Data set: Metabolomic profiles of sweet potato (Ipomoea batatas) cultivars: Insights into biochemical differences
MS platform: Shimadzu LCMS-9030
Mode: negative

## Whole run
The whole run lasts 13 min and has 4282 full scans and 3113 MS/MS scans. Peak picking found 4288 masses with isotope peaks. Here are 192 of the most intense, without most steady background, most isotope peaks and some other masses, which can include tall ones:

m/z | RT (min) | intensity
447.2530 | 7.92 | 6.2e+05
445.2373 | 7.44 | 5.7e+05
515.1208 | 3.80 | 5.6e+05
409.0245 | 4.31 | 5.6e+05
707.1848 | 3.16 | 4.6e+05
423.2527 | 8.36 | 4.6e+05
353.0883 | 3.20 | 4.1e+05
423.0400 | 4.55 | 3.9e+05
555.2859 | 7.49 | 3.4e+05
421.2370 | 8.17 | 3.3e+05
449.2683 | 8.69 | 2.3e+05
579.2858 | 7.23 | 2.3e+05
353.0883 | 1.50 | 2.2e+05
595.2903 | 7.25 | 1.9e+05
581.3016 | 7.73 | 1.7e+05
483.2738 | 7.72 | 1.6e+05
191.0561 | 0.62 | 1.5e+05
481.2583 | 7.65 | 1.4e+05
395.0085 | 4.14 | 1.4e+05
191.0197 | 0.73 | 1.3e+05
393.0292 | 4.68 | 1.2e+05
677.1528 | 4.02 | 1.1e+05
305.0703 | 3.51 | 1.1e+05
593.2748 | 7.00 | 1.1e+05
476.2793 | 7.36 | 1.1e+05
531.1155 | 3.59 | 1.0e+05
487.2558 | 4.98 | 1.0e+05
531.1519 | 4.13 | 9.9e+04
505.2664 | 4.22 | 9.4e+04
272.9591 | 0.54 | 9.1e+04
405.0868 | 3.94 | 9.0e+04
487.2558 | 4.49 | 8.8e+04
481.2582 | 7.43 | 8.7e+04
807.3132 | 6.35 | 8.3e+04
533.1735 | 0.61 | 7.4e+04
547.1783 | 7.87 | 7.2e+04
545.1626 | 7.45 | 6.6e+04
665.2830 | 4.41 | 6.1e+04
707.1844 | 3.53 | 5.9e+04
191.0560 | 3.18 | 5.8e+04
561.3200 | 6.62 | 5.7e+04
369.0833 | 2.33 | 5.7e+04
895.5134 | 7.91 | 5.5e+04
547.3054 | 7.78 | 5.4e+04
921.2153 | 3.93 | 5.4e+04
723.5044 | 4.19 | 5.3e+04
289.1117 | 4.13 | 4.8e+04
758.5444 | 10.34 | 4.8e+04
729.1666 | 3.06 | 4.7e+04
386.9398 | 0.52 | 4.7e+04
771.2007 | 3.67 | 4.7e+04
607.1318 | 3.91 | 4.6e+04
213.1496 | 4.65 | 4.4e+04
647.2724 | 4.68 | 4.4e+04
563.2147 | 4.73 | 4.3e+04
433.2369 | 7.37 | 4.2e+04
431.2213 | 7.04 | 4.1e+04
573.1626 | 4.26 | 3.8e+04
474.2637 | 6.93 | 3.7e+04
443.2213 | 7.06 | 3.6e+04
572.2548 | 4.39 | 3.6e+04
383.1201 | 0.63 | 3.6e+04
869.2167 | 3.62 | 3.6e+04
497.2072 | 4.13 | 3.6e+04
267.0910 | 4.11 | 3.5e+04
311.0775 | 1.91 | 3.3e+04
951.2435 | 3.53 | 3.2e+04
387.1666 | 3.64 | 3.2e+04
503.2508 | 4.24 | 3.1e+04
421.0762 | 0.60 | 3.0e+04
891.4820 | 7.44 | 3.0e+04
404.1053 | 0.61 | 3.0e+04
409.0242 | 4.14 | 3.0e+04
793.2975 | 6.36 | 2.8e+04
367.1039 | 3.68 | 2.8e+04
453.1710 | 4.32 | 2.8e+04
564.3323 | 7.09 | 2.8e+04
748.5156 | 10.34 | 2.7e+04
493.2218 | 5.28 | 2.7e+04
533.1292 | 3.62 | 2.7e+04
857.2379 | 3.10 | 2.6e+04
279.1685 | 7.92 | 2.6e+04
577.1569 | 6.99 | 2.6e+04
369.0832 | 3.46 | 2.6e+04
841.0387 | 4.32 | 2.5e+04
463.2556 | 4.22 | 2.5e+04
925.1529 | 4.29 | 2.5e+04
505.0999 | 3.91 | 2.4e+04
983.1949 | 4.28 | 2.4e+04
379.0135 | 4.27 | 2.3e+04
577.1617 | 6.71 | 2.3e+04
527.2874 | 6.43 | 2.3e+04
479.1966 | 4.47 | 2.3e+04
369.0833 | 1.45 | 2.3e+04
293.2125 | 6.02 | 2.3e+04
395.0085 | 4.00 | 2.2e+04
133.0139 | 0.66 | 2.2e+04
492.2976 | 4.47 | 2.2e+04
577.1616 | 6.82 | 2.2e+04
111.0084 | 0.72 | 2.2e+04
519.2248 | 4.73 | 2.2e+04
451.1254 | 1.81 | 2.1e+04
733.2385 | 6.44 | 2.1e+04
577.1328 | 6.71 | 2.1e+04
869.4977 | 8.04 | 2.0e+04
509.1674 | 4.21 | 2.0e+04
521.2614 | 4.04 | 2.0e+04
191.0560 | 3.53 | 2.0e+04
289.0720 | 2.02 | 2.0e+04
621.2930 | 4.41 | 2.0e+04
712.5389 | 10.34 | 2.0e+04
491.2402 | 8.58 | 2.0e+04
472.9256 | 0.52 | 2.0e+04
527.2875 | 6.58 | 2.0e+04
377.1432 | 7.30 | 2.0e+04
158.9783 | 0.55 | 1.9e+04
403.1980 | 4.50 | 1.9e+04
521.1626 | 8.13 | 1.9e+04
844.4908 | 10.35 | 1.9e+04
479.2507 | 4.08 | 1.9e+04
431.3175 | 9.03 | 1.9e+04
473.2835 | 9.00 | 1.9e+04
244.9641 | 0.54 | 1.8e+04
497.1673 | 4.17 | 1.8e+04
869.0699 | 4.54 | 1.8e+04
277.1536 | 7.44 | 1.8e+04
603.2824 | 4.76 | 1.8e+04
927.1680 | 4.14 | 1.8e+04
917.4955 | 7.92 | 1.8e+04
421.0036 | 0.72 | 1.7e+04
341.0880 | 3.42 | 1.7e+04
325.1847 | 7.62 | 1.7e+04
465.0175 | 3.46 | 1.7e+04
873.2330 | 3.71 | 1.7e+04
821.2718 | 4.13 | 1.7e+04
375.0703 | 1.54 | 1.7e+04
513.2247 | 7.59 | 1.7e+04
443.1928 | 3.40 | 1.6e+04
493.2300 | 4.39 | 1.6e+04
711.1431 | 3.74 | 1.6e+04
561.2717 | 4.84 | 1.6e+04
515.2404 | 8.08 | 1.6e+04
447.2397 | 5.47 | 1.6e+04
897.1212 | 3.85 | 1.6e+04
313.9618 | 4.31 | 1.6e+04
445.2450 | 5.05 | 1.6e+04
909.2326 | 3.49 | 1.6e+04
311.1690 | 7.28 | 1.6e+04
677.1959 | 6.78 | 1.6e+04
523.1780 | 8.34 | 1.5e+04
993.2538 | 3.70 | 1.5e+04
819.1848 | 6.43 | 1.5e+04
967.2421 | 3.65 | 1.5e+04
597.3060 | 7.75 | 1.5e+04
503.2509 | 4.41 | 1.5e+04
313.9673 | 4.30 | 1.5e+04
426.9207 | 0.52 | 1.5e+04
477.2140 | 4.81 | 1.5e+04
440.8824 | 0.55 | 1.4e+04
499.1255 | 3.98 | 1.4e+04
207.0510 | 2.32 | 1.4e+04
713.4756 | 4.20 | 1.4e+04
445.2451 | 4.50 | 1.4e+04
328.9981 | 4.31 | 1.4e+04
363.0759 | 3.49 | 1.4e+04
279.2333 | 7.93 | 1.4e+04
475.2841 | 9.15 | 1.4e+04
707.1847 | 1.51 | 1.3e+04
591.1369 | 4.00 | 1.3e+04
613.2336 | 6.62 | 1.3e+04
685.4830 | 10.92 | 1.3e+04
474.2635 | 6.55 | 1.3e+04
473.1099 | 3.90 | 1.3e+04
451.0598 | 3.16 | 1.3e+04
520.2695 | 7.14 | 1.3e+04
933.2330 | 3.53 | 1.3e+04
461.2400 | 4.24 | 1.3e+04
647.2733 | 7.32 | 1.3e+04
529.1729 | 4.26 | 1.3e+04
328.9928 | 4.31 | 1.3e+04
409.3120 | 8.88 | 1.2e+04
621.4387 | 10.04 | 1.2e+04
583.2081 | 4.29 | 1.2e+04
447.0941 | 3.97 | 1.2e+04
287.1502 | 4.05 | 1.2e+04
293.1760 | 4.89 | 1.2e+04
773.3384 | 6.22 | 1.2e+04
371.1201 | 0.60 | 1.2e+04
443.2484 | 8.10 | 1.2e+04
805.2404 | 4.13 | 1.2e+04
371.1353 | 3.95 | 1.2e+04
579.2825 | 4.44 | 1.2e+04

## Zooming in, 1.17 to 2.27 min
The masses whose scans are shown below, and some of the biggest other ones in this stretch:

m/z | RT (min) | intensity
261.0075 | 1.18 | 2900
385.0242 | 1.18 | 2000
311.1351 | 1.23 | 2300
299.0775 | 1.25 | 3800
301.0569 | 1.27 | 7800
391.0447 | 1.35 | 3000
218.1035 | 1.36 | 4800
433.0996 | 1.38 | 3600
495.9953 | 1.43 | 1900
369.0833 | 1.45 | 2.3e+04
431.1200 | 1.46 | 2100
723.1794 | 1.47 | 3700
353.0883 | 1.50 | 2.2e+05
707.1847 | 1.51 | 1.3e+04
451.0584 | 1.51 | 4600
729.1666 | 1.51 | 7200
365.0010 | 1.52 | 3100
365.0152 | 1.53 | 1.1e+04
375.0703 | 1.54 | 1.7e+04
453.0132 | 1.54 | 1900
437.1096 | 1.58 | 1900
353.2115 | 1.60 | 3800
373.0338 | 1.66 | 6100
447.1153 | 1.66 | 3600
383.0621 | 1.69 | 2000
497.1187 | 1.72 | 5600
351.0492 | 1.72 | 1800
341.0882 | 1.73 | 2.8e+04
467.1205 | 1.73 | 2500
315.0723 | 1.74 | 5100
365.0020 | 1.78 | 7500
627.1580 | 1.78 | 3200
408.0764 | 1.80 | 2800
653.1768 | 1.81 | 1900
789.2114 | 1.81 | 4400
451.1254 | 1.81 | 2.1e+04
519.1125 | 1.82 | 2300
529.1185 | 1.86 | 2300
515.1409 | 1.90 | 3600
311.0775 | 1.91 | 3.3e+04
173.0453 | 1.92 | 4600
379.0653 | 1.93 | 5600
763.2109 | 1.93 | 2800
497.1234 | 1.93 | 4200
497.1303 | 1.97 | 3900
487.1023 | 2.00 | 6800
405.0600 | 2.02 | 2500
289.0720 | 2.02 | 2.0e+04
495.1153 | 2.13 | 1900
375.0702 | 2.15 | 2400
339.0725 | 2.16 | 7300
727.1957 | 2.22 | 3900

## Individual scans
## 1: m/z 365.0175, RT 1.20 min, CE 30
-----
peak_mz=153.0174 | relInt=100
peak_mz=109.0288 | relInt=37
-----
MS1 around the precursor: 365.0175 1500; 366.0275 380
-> Tentative composition C12H13O11S-. A better scan would help confirm this. Much of the strong signal is not assigned to this ion.

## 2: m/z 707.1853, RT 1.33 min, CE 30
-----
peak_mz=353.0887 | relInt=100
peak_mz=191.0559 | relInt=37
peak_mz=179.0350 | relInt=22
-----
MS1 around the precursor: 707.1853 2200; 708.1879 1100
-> Composition C32H35O18-; not identified further. Confidence 1.00.

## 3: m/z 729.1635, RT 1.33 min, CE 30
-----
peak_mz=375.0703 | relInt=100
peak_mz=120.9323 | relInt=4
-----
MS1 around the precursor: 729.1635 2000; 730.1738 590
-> Tentative composition C32H34NaO18-. Another ion of the same compound would help confirm this. Confidence 0.78.

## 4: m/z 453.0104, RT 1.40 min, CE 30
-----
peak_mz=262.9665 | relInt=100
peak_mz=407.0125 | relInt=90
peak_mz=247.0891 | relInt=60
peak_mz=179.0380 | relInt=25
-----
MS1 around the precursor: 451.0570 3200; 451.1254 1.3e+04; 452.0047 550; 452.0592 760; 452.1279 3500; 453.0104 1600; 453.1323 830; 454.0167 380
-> Likely inorganic or metal-containing ion. A better scan would help confirm this. Confidence 0.78.

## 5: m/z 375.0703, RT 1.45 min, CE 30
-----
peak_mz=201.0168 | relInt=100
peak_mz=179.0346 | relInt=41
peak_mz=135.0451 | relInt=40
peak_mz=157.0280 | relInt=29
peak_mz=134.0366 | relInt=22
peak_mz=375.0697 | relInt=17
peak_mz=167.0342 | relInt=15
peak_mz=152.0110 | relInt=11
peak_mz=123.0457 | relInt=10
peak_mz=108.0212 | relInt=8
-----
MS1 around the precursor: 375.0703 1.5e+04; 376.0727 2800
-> [M+Na-2H]- of C16H18O9, probably Chlorogenic Acid, O=C(C=Cc1ccc(O)c(O)c1)OC1CC(O)(C(=O)O)CC(O)C1O. Another ion of the same compound would help confirm this. Confidence 0.80.

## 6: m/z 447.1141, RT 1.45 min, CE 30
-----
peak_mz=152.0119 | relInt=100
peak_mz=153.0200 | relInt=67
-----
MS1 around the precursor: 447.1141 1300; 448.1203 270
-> C18H23O13-; most likely C18H24O13 as [M-H]-. No structure assigned. Confidence 0.72.

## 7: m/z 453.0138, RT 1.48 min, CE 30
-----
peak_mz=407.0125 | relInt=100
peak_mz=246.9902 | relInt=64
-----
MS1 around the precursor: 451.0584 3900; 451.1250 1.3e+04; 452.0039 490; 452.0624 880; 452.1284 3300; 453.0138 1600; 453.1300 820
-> Likely inorganic or metal-containing ion. A better scan would help confirm this. Confidence 0.78.

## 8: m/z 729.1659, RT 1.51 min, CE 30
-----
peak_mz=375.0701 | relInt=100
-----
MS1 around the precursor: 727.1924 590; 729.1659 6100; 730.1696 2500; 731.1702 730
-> Elutes with scan 5, and the two masses fit one molecule, C16H18O9, as [M+Na-2H]- there and [2M+Na-2H]- here. So this ion is probably C32H34NaO18-.

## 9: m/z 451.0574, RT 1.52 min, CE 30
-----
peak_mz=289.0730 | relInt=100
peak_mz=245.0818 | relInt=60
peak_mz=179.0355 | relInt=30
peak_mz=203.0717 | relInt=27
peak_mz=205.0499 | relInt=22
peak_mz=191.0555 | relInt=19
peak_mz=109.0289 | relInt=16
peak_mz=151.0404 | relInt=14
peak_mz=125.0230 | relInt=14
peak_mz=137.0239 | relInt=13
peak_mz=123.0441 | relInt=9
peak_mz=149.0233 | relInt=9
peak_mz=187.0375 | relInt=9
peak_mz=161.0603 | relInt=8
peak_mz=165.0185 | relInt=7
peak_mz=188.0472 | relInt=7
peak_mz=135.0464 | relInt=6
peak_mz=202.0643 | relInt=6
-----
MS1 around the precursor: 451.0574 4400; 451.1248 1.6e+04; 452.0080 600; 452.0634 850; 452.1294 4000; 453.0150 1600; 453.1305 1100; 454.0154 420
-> Ranked ion formulas (unconfirmed): C17H15N4O9S- 0.15. The spectrum may be mixed.

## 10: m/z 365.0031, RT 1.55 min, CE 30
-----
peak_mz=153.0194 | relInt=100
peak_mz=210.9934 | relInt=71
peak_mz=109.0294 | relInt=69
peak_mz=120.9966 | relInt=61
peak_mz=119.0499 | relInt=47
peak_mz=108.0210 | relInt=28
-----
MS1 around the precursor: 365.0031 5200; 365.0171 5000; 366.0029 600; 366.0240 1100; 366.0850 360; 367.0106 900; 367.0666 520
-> Precursor ion composition C8H11ClFN2O11-; no structure assigned.

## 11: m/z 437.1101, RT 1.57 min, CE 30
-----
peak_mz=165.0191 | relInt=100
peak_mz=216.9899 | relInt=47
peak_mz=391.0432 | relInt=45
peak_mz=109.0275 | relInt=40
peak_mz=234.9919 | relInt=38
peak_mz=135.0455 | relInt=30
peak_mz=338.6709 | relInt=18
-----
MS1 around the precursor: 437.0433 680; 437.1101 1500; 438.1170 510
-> No confident match or formula.

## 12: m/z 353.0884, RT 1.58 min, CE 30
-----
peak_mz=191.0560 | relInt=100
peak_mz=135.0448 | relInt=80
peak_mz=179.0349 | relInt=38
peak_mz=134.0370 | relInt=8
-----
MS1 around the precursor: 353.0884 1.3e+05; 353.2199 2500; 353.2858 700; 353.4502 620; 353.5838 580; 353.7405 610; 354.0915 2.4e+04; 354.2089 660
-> Appears at about the same time as scan 5, and together they fit one molecule, C16H18O9, as [M+Na-2H]- there and [M-H]- here. Neutral formula C16H18O9 ([M-H]-); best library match Chlorogenic Acid, SMILES O=C(C=Cc1ccc(O)c(O)c1)OC1CC(O)(C(=O)O)CC(O)C1O. Isomers are not excluded.

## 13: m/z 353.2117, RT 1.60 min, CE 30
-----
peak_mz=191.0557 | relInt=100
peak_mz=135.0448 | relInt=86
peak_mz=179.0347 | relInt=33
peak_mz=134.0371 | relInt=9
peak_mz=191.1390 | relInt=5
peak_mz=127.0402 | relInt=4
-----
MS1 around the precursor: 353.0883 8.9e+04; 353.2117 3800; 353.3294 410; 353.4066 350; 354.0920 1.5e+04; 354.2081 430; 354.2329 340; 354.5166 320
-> Ranked ion formulas (unconfirmed): C16H34O6P- 0.40. The spectrum may be mixed.

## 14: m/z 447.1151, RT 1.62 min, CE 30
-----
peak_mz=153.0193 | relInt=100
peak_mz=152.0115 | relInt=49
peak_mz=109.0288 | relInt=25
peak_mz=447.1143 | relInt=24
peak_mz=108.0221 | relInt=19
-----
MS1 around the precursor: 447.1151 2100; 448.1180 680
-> Tentatively O=C(O)c1cc(OC2OC(CO)C(O)C(O)C2OC2OCC(O)(CO)C2O)ccc1O or a related isomer (C18H24O13, [M-H]-). Confidence 0.52.

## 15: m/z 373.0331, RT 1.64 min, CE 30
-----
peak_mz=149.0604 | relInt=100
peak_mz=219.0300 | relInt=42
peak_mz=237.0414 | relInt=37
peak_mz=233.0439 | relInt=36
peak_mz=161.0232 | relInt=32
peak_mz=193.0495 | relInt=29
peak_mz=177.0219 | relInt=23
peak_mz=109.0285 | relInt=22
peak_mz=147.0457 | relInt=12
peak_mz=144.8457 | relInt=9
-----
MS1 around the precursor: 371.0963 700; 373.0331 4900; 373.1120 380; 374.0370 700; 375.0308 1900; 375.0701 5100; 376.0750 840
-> Ranked ion formulas (unconfirmed): C9H15ClN4O8P- 0.34.

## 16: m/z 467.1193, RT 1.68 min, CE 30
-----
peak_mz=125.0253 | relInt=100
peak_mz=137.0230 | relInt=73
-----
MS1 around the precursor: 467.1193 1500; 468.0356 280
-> Tentative composition C21H23O12-. A better scan would help confirm this.

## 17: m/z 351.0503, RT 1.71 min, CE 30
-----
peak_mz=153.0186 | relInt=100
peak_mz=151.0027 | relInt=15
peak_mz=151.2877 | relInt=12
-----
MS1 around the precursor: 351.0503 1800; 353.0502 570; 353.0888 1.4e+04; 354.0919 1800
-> C13H16ClO9-; most likely C13H16O9 as [M+Cl]-. No structure assigned. Another ion of the same compound would help confirm this. Confidence 0.87.

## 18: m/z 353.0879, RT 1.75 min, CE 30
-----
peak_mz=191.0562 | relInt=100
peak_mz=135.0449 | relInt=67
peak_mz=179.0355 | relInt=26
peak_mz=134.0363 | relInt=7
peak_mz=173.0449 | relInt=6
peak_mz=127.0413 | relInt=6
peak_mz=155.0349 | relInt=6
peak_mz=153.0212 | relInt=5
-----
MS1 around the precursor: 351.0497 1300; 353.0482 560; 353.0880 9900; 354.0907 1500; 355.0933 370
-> This mass peaks at the same time as that of scan 5, and the two masses fit one molecule, C16H18O9, as [M+Na-2H]- there and [M-H]- here. Putatively Chlorogenic Acid (C16H18O9, [M-H]-): c1(O)ccc(C=CC(=O)OC2CC(O)(C(=O)O)CC(O)C2O)cc1O Could also be Cryptochlorogenic acid (O=C(C=Cc1ccc(O)c(O)c1)OC1C(O)CC(O)(C(=O)O)CC1O).

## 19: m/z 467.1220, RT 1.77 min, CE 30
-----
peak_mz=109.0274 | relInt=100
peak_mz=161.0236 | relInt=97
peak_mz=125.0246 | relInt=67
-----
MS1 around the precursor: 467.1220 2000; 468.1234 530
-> Composition C21H23O12-; not identified further. A better scan would help confirm this. Confidence 0.97.

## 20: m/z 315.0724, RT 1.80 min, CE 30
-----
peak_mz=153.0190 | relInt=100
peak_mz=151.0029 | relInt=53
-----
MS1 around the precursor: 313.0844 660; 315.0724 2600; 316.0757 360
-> Elutes with scan 17, and the two masses fit one molecule, C13H16O9, as [M+Cl]- there and [M-H]- here. So this ion is probably C13H15O9-.
Candidates for C13H16O9 [M-H]-, with the chance of each:
O=Cc1c(O)cc(O)cc1OC1OC(CO)C(O)C(O)C1O (in silico): 0.07
Protocatechuic acid 4-O-beta-glucoside, O=C(O)c1ccc(OC2OC(CO)C(O)C(O)C2O)c(O)c1: 0.03
2,3-dihydroxybenzoic acid 3-O-glucoside, O=C(O)c1cccc(OC2OC(CO)C(O)C(O)C2O)c1O: 0.03
other: 0.87

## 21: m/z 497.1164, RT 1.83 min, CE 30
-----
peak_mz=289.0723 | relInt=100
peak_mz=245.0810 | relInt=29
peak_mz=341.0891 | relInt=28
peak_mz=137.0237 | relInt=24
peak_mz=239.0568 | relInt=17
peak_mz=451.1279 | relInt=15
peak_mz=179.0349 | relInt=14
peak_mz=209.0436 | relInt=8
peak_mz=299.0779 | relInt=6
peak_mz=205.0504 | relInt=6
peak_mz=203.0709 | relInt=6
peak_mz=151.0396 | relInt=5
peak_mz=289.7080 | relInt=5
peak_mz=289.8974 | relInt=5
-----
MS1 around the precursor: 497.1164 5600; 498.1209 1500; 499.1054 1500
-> Ranked ion formulas (unconfirmed): C19H29O11S2- 0.20.

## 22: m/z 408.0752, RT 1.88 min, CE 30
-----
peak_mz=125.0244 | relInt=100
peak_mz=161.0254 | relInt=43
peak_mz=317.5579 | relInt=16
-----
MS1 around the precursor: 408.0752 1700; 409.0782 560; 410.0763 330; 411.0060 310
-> C18H18NO8S-; most likely C18H19NO8S as [M-H]-. No structure assigned. A better scan would help confirm this. Confidence 0.90.

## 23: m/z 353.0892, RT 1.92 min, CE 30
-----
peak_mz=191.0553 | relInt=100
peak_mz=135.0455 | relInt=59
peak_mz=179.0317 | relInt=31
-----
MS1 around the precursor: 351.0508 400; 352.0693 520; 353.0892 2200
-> This mass peaks at the same time as that of scan 5, and the two masses fit one molecule, C16H18O9, as [M+Na-2H]- there and [M-H]- here. [M-H]- of C16H18O9, probably Chlorogenic Acid, O=C(C=Cc1ccc(O)c(O)c1)OC1CC(O)(C(=O)O)CC(O)C1O. Confidence 0.86. Class: Cinnamic acids and derivatives.
Candidates for C16H18O9 [M-H]-, with the chance of each:
Chlorogenic Acid, O=C(C=Cc1ccc(O)c(O)c1)OC1CC(O)(C(=O)O)CC(O)C1O: 0.86
Cryptochlorogenic acid, O=C(C=Cc1ccc(O)c(O)c1)OC1C(O)CC(O)(C(=O)O)CC1O: 0.04
other: 0.10

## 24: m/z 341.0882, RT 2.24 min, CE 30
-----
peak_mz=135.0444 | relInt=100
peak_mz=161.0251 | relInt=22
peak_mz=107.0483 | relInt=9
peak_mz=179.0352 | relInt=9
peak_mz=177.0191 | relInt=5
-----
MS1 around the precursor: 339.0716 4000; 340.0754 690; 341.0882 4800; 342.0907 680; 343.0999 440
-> Losses from the precursor: C6H12O6 to 161.0251. [M-H]- of C15H18O9; probably Caffeic acid hexoside, O=C(C=Cc1ccc(O)c(O)c1)OC1OC(CO)C(O)C(O)C1O or a near isomer. Confidence 0.80.
Candidates for C15H18O9 [M-H]-, with the chance of each:
Caffeic acid hexoside, O=C(C=Cc1ccc(O)c(O)c1)OC1OC(CO)C(O)C(O)C1O: 0.13
O=C(C=Cc1ccc(O)c(O)c1)OC1C(O)C(O)C(O)C(O)C1O: 0.05
O=CC(OC(=O)C=Cc1ccc(O)c(O)c1)C(O)C(O)C(O)CO: 0.05
Glucocaffeic acid, O=C(O)C=Cc1ccc(OC2OC(CO)C(O)C(O)C2O)c(O)c1: 0.04
Caffeic acid 3-glucoside, O=C(O)C=Cc1ccc(O)c(OC2OC(CO)C(O)C(O)C2O)c1: 0.03
other: 0.70

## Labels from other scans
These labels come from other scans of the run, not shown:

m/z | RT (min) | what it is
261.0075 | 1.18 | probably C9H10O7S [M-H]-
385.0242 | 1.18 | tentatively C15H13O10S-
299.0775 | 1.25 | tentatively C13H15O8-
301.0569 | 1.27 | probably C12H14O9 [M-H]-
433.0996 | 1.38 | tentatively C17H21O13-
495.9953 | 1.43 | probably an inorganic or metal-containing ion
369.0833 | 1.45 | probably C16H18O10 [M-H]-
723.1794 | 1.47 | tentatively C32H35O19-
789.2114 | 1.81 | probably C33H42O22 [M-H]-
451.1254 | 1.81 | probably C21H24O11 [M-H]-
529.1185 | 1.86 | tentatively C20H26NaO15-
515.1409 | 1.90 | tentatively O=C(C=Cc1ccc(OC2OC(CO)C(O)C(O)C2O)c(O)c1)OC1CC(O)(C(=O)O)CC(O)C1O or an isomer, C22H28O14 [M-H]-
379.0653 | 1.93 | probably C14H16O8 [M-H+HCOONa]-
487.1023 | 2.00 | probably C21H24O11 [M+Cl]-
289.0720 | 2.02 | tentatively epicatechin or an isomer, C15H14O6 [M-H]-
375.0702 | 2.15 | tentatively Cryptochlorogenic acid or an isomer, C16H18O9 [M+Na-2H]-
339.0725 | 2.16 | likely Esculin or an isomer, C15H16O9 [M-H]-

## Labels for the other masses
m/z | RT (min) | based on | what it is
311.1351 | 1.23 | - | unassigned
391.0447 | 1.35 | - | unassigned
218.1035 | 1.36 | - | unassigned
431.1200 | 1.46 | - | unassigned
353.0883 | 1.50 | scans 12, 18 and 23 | putatively Chlorogenic Acid, C16H18O9 [M-H]-
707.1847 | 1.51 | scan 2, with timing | probably [2M-H]- of the molecule that gives 353.0883 (putatively Chlorogenic Acid)
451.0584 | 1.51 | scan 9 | unassigned
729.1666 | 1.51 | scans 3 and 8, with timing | probably [2M+Na-2H]- of the molecule that gives 353.0883 (putatively Chlorogenic Acid)
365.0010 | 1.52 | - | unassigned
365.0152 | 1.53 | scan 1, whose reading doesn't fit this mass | unassigned
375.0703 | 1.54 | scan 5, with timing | probably [M+Na-2H]- of the molecule that gives 353.0883 (putatively Chlorogenic Acid)
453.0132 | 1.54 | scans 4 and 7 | probably an inorganic or metal-containing ion
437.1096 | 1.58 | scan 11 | unassigned
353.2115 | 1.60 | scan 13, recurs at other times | unassigned (perhaps background, or a peak's tail)
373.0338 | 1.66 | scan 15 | unassigned
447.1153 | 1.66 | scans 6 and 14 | tentatively O=C(O)c1cc(OC2OC(CO)C(O)C(O)C2OC2OCC(O)(CO)C2O)ccc1O or an isomer, C18H24O13 [M-H]-
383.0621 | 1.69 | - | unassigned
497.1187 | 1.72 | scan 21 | unassigned
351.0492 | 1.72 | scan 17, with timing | probably [M+Cl]- of the molecule that gives 315.0723 (C13H16O9)
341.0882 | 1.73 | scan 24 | likely Caffeic acid hexoside or an isomer, C15H18O9 [M-H]-
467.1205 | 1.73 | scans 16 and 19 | tentatively C21H23O12-
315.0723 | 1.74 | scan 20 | probably C13H16O9 [M-H]-
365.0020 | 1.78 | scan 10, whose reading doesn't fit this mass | unassigned
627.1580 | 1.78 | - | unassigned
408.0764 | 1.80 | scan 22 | probably C18H19NO8S [M-H]-
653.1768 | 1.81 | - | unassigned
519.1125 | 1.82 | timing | probably [M-H+HCOONa]- of the molecule that gives 451.1254 (C21H24O11)
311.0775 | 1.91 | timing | probably [M-H]- of the molecule that gives 379.0653 (C14H16O8)
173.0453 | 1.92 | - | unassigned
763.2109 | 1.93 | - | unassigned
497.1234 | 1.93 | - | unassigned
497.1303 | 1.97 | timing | probably [M+HCOO]- of the molecule that gives 487.1023 (C21H24O11)
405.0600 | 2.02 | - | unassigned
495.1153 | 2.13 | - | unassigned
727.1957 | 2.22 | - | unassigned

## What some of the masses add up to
- At 1.50 min, 4 masses probably come from one molecule, putatively Chlorogenic Acid (C16H18O9): 353.0883 [M-H]-, 375.0703 [M+Na-2H]-, 707.1847 [2M-H]- and 729.1666 [2M+Na-2H]-.
- At 1.74 min, 2 masses probably come from one molecule, C13H16O9: 315.0723 [M-H]- and 351.0492 [M+Cl]-.
- At 1.81 min, 2 masses probably come from one molecule, C21H24O11: 451.1254 [M-H]- and 519.1125 [M-H+HCOONa]-.
- At 1.93 min, 2 masses probably come from one molecule, C14H16O8: 379.0653 [M-H+HCOONa]- and 311.0775 [M-H]-.
- At 2.00 min, 2 masses probably come from one molecule, C21H24O11: 487.1023 [M+Cl]- and 497.1303 [M+HCOO]-.